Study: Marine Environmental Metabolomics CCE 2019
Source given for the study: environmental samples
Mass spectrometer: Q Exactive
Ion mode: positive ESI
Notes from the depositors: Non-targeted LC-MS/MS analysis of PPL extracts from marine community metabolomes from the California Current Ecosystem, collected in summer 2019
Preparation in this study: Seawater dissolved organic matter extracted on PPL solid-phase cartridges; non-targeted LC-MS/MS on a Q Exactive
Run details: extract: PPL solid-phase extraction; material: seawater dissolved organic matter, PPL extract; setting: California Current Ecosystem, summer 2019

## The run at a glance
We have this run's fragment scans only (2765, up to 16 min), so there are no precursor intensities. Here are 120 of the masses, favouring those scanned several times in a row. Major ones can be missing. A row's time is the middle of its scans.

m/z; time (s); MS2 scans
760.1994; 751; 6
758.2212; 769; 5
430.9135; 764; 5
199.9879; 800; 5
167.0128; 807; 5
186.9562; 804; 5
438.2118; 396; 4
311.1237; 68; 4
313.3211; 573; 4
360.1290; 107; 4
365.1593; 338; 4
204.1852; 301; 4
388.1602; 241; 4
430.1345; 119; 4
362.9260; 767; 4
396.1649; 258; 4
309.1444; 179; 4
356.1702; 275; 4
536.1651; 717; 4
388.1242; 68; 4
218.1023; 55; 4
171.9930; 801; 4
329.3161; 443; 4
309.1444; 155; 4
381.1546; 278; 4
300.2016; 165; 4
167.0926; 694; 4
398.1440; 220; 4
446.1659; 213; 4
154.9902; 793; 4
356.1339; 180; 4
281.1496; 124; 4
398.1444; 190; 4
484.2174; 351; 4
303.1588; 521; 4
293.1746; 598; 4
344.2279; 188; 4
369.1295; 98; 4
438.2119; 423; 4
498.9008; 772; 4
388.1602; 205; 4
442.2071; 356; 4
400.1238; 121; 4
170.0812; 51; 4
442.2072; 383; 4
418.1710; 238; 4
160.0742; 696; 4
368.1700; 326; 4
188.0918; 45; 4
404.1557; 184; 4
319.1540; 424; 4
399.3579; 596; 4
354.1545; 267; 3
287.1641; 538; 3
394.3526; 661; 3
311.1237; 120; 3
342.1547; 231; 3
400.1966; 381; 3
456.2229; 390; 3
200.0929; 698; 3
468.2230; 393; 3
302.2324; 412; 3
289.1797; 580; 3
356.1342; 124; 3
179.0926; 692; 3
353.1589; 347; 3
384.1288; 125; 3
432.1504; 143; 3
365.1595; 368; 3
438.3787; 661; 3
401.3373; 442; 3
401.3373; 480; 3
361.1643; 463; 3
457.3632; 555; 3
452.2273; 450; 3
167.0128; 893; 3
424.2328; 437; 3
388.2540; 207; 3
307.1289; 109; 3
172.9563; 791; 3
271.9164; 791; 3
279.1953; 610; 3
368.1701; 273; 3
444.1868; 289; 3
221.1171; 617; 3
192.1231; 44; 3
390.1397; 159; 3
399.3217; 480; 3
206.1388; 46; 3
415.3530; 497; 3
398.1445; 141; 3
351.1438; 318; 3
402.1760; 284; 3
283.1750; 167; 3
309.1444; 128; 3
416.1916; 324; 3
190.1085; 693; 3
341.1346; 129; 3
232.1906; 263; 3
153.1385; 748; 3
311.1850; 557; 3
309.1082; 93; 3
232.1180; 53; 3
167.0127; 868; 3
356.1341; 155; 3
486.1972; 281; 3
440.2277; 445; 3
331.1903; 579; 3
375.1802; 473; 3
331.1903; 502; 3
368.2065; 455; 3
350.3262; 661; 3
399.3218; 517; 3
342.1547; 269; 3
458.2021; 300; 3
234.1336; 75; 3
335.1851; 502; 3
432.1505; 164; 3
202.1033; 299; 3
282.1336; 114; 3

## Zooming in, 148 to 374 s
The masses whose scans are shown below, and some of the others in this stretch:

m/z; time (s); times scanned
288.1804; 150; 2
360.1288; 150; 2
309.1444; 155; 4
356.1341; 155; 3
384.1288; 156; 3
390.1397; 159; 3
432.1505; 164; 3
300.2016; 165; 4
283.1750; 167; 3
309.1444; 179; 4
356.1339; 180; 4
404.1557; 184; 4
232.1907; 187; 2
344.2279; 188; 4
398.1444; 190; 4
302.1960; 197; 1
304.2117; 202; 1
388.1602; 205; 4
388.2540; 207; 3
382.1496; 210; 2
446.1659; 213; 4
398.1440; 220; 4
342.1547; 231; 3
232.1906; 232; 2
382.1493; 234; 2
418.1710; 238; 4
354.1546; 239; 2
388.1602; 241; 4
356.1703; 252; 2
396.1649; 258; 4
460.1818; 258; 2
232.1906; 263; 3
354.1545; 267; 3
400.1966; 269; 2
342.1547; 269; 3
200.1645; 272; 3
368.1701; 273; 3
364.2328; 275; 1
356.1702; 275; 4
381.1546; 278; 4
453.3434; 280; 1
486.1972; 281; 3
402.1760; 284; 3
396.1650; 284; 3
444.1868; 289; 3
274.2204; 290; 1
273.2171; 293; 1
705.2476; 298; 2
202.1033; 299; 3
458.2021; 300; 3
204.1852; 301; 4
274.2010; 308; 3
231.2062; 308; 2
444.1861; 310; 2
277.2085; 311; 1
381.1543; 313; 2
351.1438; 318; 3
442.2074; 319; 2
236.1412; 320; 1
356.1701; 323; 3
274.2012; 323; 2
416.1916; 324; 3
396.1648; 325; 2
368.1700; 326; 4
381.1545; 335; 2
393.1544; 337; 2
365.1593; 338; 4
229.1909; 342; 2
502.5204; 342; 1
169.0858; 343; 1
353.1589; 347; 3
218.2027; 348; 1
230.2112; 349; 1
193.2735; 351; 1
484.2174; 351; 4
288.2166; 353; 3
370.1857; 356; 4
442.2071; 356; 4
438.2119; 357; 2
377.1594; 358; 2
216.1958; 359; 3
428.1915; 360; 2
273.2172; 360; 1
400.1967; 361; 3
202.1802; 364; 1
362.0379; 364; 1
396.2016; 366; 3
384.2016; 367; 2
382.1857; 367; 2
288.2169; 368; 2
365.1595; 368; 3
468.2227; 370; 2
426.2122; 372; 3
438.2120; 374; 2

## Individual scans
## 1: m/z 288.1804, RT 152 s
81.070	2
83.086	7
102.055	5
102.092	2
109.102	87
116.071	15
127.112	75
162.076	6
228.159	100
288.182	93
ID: Ion formula C14H26NO5+; adduct and structure open. Class: Carboxylic acids and derivatives.
Peaks: 83.086 C6H11+; 102.055 C4H8NO2+; 109.102 C8H13+; 116.071 C5H10NO2+; 127.112 C8H15O+; 162.076 C6H12NO4+; 228.159 C12H22NO3+ (loss of C2H4O2); 288.182 C14H26NO5+ precursor

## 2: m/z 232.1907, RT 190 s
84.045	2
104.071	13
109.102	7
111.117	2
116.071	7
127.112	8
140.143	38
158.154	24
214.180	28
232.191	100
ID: Likely formula C12H25NO3 ([M+H]+, ion C12H26NO3+). Class: Carboxylic acids and derivatives.
Peaks: 84.045 C4H6NO+; 104.071 C4H10NO2+; 109.102 C8H13+; 111.117 C8H15+; 116.071 C5H10NO2+; 127.112 C8H15O+; 140.143 C9H18N+ (loss of C3H8O3); 158.154 C9H20NO+ (loss of C3H6O2); 214.180 C12H24NO2+ (loss of H2O); 232.191 C12H26NO3+ precursor

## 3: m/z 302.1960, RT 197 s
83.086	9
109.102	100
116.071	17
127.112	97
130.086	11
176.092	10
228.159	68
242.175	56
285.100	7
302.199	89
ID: Losses from the precursor: C2H4O2 to 242.175. Candidate ion formulas, none certain: C15H28NO5+ 0.83. If right, neutral C15H27NO5, [M+H]+. Under C15H28NO5+: fragment formulas: 242.175 C13H24NO3+, 228.159 C12H22NO3+, 176.092 C7H14NO4+, 130.086 C6H12NO2+, 127.112 C8H15O+, 116.071 C5H10NO2+, 109.102 C8H13+, 83.086 C6H11+.

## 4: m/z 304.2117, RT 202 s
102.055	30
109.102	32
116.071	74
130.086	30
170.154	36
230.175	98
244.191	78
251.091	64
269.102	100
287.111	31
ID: Ion formula probably C15H30NO5+.
Peaks: 102.055 C4H8NO2+; 109.102 C8H13+; 116.071 C5H10NO2+; 130.086 C6H12NO2+; 170.154 C10H20NO+; 230.175 C12H24NO3+ (loss of C3H6O2); 244.191 C13H26NO3+ (loss of C2H4O2)

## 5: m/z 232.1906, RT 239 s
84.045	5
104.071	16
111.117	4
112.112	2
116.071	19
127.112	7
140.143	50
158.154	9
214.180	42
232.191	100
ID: Likely formula C12H25NO3 ([M+H]+, ion C12H26NO3+).
Peaks: 84.045 C4H6NO+; 104.071 C4H10NO2+; 111.117 C8H15+; 116.071 C5H10NO2+; 127.112 C8H15O+; 140.143 C9H18N+ (loss of C3H8O3); 158.154 C9H20NO+ (loss of C3H6O2); 214.180 C12H24NO2+ (loss of H2O); 232.191 C12H26NO3+ precursor

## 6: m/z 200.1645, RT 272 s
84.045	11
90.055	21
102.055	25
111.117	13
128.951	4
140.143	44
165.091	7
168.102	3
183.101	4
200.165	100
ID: Likely formula C11H21NO2 ([M+H]+, ion C11H22NO2+).
Ranked candidates for C11H21NO2 [M+H]+: 3-(oct-2-enylamino)propanoic acid, CCCCCC=CCNCCC(=O)O, p=0.17; other, p=0.83
Peaks: 84.045 C4H6NO+; 90.055 C3H8NO2+; 102.055 C4H8NO2+ (loss of C7H14); 111.117 C8H15+ (loss of C3H7NO2); 140.143 C9H18N+ (loss of C2H4O2); 200.165 C11H22NO2+ precursor

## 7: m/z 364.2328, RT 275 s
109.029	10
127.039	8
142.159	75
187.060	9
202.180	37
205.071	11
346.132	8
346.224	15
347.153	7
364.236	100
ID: Likely formula C17H33NO7 ([M+H]+, ion C17H34NO7+).
Ranked candidates for C17H33NO7 [M+H]+: CCCCCCCCNCCC(=O)OCC1OC(O)C(O)C(O)C1O (in silico), p=0.08; CCCCCCCCNCCC(=O)OCC(O)C(O)C(O)C(O)C=O (in silico), p=0.04; other, p=0.88
Peaks: 109.029 C6H5O2+; 127.039 C6H7O3+; 142.159 C9H20N+; 187.060 C8H11O5+; 202.180 C11H24NO2+; 205.071 C8H13O6+; 346.224 C17H32NO6+ (loss of H2O); 364.236 C17H34NO7+ precursor

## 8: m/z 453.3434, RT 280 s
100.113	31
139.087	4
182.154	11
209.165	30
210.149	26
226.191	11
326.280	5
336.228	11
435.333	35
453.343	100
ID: Ion formula C24H45N4O4+; adduct and structure open.
Peaks: 100.113 C6H14N+; 139.087 C7H11N2O+; 182.154 C11H20NO+; 209.165 C12H21N2O+; 210.149 C12H20NO2+; 226.191 C12H24N3O+; 326.280 C18H36N3O2+; 336.228 C18H30N3O3+; 435.333 C24H43N4O3+ (loss of H2O); 453.343 C24H45N4O4+ precursor

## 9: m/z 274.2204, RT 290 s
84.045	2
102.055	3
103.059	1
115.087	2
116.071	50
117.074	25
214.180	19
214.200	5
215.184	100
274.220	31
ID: Ion formula C14H29N2O3+; adduct and structure open. The selected precursor is its M+1 isotope peak.

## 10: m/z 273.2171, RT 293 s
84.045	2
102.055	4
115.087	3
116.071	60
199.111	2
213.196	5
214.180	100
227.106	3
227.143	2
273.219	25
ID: Likely formula C14H28N2O3 ([M+H]+, ion C14H29N2O3+).
Peaks: 116.071 C5H10NO2+; 213.196 C12H25N2O+ (loss of C2H4O2); 214.180 C12H24NO2+ (loss of C2H5NO); 273.219 C14H29N2O3+ precursor

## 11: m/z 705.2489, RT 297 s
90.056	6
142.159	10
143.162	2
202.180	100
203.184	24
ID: Low-mass fragments fit 142.159 C9H20N+, 90.056 C3H8NO2+.

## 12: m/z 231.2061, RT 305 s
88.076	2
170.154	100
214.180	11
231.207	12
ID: Likely formula C12H26N2O2 ([M+H]+, ion C12H27N2O2+).
Ranked candidates for C12H26N2O2 [M+H]+: N-[2-(2-hydroxyethylamino)ethyl]octanamide, CCCCCCCC(=O)NCCNCCO, p=0.15; other, p=0.85
Peaks: 170.154 C10H20NO+ (loss of C2H7NO); 214.180 C12H24NO2+ (loss of NH3); 231.207 C12H27N2O2+ precursor

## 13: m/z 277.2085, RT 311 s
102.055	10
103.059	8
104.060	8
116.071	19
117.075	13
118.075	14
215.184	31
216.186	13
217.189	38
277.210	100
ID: Losses from the precursor: C2H4O2 to 217.189.

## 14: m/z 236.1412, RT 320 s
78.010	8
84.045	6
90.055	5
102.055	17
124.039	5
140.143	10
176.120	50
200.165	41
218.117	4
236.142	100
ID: Likely formula C11H22ClNO2 ([M+H]+, ion C11H23ClNO2+). Class: Carboxylic acids and derivatives.
Peaks: 78.010 C2H5ClN+; 84.045 C4H6NO+; 90.055 C3H8NO2+; 102.055 C4H8NO2+; 140.143 C9H18N+ (loss of C2H5ClO2); 176.120 C9H19ClN+ (loss of C2H4O2); 200.165 C11H22NO2+ (loss of HCl); 236.142 C11H23ClNO2+ precursor

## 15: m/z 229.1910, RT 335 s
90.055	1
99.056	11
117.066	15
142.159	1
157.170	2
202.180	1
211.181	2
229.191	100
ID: Likely formula C12H24N2O2 ([M+H]+, ion C12H25N2O2+).
Peaks: 99.056 C4H7N2O+; 117.066 C4H9N2O2+; 142.159 C9H20N+ (loss of C3H5NO2); 157.170 C9H21N2+ (loss of C3H4O2); 202.180 C11H24NO2+ (loss of HCN); 211.181 C12H23N2O+ (loss of H2O); 229.191 C12H25N2O2+ precursor

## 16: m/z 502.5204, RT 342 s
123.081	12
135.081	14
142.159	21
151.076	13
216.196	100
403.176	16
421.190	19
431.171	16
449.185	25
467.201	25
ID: Low-mass fragments fit 142.159 C9H20N+, 135.081 C9H11O+, 123.081 C8H11O+.

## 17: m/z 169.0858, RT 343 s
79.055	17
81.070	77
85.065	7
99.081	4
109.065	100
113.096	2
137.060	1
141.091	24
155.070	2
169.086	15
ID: Ion formula C9H13O3+; adduct and structure open.
Peaks: 79.055 C6H7+ (loss of C3H6O3); 81.070 C6H9+ (loss of C3H4O3); 85.065 C5H9O+ (loss of C4H4O2); 109.065 C7H9O+ (loss of C2H4O2); 141.091 C8H13O2+ (loss of CO); 169.086 C9H13O3+ precursor

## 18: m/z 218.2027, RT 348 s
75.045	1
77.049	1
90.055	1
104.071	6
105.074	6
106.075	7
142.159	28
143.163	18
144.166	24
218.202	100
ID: Ion formula probably C12H26NO2+. The selected precursor is its M+2 isotope peak.

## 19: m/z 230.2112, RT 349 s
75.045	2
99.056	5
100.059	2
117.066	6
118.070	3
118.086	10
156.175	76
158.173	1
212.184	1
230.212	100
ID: Likely formula C13H27NO2 ([M+H]+, ion C13H28NO2+).
Peaks: 118.086 C5H12NO2+; 156.175 C10H22N+ (loss of C3H6O2); 230.212 C13H28NO2+ precursor

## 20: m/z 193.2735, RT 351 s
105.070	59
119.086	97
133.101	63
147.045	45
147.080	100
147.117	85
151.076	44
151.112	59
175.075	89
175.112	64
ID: Unknown.

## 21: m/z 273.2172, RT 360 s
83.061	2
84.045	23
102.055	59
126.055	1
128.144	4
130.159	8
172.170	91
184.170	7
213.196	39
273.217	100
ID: Likely formula C14H28N2O3 ([M+H]+, ion C14H29N2O3+). Class: Carboxylic acids and derivatives.
Ranked candidates for C14H28N2O3 [M+H]+: CCCCCCCCNC(=O)CCNCCC(=O)O (in silico), p=0.17; other, p=0.83
Peaks: 84.045 C4H6NO+; 102.055 C4H8NO2+; 130.159 C8H20N+; 172.170 C10H22NO+; 184.170 C11H22NO+ (loss of C3H7NO2); 213.196 C12H25N2O+ (loss of C2H4O2); 273.217 C14H29N2O3+ precursor

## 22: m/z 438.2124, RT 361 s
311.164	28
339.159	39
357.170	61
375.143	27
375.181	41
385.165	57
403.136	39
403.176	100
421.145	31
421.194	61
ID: Likely formula C22H28O8 ([M+NH4]+, ion C22H32NO8+).
Peaks: 311.164 C20H23O3+; 339.159 C21H23O4+; 357.170 C21H25O5+; 375.181 C21H27O6+ (loss of CH5NO2); 385.165 C22H25O6+ (loss of 2 H2O + NH3); 403.176 C22H27O7+ (loss of H2O + NH3)

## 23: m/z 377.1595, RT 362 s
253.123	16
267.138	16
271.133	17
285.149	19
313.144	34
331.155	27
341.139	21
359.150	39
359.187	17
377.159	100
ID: Ion formula C20H25O7+; adduct and structure open.
Peaks: 253.123 C17H17O2+; 267.138 C18H19O2+; 271.133 C17H19O3+; 285.149 C18H21O3+ (loss of C2H4O4); 313.144 C19H21O4+ (loss of CH2O2 + H2O); 331.155 C19H23O5+ (loss of CH2O2); 341.139 C20H21O5+ (loss of 2 H2O); 359.150 C20H23O6+ (loss of H2O); 377.159 C20H25O7+ precursor

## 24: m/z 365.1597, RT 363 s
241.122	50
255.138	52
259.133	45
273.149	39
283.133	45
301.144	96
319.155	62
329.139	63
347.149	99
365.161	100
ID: Ion formula C19H25O7+; adduct and structure open.
Peaks: 241.122 C16H17O2+; 255.138 C17H19O2+; 259.133 C16H19O3+; 273.149 C17H21O3+ (loss of C2H4O4); 283.133 C18H19O3+; 301.144 C18H21O4+ (loss of CH2O2 + H2O); 319.155 C18H23O5+ (loss of CH2O2); 329.139 C19H21O5+ (loss of 2 H2O); 347.149 C19H23O6+ (loss of H2O); 365.161 C19H25O7+ precursor

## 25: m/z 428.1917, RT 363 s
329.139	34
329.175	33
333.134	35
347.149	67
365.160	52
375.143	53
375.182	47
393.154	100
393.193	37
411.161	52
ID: Likely formula C20H26O9 ([M+NH4]+, ion C20H30NO9+).
Peaks: 329.139 C19H21O5+; 333.134 C18H21O6+; 347.149 C19H23O6+; 365.160 C19H25O7+ (loss of CH5NO2); 393.154 C20H25O8+ (loss of H2O + NH3)

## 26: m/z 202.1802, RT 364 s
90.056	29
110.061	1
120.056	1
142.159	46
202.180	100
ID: Likely formula C11H23NO2 ([M+H]+, ion C11H24NO2+).
Peaks: 90.056 C3H8NO2+; 142.159 C9H20N+ (loss of C2H4O2); 202.180 C11H24NO2+ precursor

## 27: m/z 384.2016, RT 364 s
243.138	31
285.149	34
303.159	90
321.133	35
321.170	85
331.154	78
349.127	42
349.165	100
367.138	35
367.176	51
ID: Likely formula C19H26O7 ([M+NH4]+, ion C19H30NO7+).
Peaks: 243.138 C16H19O2+; 285.149 C18H21O3+; 303.159 C18H23O4+; 321.133 C17H21O6+; 321.170 C18H25O5+ (loss of CH5NO2); 331.154 C19H23O5+ (loss of 2 H2O + NH3); 349.165 C19H25O6+ (loss of H2O + NH3); 367.176 C19H27O7+ (loss of NH3)

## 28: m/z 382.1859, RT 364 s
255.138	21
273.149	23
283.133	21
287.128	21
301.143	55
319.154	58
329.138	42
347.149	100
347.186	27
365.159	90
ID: Likely formula C19H24O7 ([M+NH4]+, ion C19H28NO7+).
Peaks: 255.138 C17H19O2+; 273.149 C17H21O3+; 283.133 C18H19O3+; 287.128 C17H19O4+; 319.154 C18H23O5+ (loss of CH5NO2); 347.149 C19H23O6+ (loss of H2O + NH3)

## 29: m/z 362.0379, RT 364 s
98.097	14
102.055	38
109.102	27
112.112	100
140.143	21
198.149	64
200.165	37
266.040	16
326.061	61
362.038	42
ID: Low-mass fragments fit 140.143 C9H18N+, 112.112 C7H14N+, 109.102 C8H13+, 102.055 C4H8NO2+, 98.097 C6H12N+.

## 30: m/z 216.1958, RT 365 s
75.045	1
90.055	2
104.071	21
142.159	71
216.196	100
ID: Likely formula C12H25NO2 ([M+H]+, ion C12H26NO2+).
Peaks: 104.071 C4H10NO2+; 142.159 C9H20N+ (loss of C3H6O2); 216.196 C12H26NO2+ precursor

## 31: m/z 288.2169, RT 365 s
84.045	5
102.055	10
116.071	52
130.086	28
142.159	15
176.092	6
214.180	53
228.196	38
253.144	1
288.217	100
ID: Ion formula C15H30NO4+; adduct and structure open.
Peaks: 84.045 C4H6NO+; 102.055 C4H8NO2+; 116.071 C5H10NO2+; 130.086 C6H12NO2+; 142.159 C9H20N+; 176.092 C7H14NO4+; 214.180 C12H24NO2+ (loss of C3H6O2); 228.196 C13H26NO2+ (loss of C2H4O2); 288.217 C15H30NO4+ precursor

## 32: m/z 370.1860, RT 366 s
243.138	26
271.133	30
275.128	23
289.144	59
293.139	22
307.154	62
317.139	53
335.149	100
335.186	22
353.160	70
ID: Likely formula C18H24O7 ([M+NH4]+, ion C18H28NO7+).
Peaks: 243.138 C16H19O2+; 271.133 C17H19O3+; 275.128 C16H19O4+; 289.144 C17H21O4+; 293.139 C16H21O5+ (loss of C2H7NO2); 307.154 C17H23O5+ (loss of CH5NO2); 317.139 C18H21O5+ (loss of 2 H2O + NH3); 335.149 C18H23O6+ (loss of H2O + NH3); 353.160 C18H25O7+ (loss of NH3)

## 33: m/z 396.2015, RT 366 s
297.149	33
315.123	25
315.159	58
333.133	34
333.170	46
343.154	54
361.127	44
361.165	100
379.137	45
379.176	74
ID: Likely formula C20H26O7 ([M+NH4]+, ion C20H30NO7+).
Peaks: 297.149 C19H21O3+; 315.123 C18H19O5+; 315.159 C19H23O4+; 333.170 C19H25O5+ (loss of CH5NO2); 343.154 C20H23O5+ (loss of 2 H2O + NH3); 361.165 C20H25O6+ (loss of H2O + NH3); 379.176 C20H27O7+ (loss of NH3)

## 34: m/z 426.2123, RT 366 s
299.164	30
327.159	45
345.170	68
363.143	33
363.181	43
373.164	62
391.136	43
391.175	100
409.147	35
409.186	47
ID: Likely formula C21H28O8 ([M+NH4]+, ion C21H32NO8+).
Peaks: 327.159 C20H23O4+; 345.170 C20H25O5+; 363.181 C20H27O6+ (loss of CH5NO2); 391.175 C21H27O7+ (loss of H2O + NH3); 409.186 C21H29O8+ (loss of NH3)

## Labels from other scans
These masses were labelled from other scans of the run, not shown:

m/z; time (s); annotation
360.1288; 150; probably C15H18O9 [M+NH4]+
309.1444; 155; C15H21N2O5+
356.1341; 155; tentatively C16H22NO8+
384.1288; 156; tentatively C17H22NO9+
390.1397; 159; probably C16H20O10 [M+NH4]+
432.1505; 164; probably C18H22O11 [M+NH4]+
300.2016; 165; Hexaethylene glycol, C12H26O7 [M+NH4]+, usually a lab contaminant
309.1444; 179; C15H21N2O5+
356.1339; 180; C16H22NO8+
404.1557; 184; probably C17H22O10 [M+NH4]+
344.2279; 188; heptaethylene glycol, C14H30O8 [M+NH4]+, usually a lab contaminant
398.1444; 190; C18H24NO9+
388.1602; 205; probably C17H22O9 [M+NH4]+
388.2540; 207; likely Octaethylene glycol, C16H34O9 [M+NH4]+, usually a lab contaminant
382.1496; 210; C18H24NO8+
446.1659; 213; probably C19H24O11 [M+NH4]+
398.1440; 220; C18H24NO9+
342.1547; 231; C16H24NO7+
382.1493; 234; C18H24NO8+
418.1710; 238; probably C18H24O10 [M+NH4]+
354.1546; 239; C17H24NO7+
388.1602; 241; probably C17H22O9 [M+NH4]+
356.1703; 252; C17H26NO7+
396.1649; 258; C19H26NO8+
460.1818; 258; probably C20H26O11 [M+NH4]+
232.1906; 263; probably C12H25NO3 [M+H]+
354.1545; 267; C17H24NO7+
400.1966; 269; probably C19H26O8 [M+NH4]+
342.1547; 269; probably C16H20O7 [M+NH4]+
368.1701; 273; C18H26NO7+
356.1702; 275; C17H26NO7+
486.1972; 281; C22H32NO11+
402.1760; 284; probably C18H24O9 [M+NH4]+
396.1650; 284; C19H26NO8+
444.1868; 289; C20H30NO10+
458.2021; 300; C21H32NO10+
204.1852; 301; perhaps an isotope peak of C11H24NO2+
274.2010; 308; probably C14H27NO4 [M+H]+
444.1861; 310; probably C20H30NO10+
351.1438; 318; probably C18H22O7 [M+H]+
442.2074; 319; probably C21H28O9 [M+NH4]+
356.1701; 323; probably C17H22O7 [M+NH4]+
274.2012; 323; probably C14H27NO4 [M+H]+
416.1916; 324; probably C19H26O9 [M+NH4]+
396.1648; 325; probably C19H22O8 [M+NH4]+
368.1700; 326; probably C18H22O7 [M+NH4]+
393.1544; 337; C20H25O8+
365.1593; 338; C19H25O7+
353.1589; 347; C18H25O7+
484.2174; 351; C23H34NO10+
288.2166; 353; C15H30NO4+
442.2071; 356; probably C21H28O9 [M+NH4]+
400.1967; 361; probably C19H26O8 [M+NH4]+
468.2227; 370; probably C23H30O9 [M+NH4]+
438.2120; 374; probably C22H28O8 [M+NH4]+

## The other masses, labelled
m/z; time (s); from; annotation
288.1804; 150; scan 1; C14H26NO5+
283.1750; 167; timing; probably [M+H]+ of the molecule that gives 300.2016 (Hexaethylene glycol), usually a lab contaminant
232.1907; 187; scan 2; probably C12H25NO3 [M+H]+
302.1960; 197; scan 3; unlabelled
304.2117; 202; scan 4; tentatively C15H30NO5+
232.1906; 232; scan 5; probably C12H25NO3 [M+H]+
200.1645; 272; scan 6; probably C11H21NO2 [M+H]+
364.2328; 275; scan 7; probably C17H33NO7 [M+H]+
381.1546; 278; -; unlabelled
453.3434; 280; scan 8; C24H45N4O4+
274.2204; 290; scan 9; perhaps an isotope peak of C14H29N2O3+
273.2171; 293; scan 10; probably C14H28N2O3 [M+H]+
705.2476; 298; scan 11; unlabelled
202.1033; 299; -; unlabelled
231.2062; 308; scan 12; probably C12H26N2O2 [M+H]+
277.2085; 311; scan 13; unlabelled
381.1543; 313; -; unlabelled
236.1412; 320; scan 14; probably C11H22ClNO2 [M+H]+
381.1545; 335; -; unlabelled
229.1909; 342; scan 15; probably C12H24N2O2 [M+H]+
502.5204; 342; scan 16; unlabelled
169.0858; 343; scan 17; C9H13O3+
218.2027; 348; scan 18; perhaps an isotope peak of C12H26NO2+
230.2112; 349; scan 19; probably C13H27NO2 [M+H]+
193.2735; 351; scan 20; unlabelled
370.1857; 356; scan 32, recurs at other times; probably C18H24O7 [M+NH4]+ (perhaps background, or a peak's tail)
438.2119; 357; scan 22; probably C22H28O8 [M+NH4]+
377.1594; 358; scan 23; C20H25O7+
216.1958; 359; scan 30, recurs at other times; probably C12H25NO2 [M+H]+ (perhaps background, or a peak's tail)
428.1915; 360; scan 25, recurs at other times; probably C20H26O9 [M+NH4]+ (perhaps background, or a peak's tail)
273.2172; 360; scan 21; probably C14H28N2O3 [M+H]+
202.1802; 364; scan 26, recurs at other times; probably C11H23NO2 [M+H]+ (perhaps background, or a peak's tail)
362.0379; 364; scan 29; unlabelled
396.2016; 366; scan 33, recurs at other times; probably C20H26O7 [M+NH4]+ (perhaps background, or a peak's tail)
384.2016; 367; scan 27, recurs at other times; probably C19H26O7 [M+NH4]+ (perhaps background, or a peak's tail)
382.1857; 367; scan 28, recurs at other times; probably C19H24O7 [M+NH4]+ (perhaps background, or a peak's tail)
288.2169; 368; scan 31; C15H30NO4+
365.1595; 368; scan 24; C19H25O7+
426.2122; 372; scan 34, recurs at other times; probably C21H28O8 [M+NH4]+ (perhaps background, or a peak's tail)

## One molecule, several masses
- At 165 s, 2 masses probably come from one molecule, Hexaethylene glycol (C12H26O7), usually a lab contaminant: 300.2016 [M+NH4]+ and 283.1750 [M+H]+.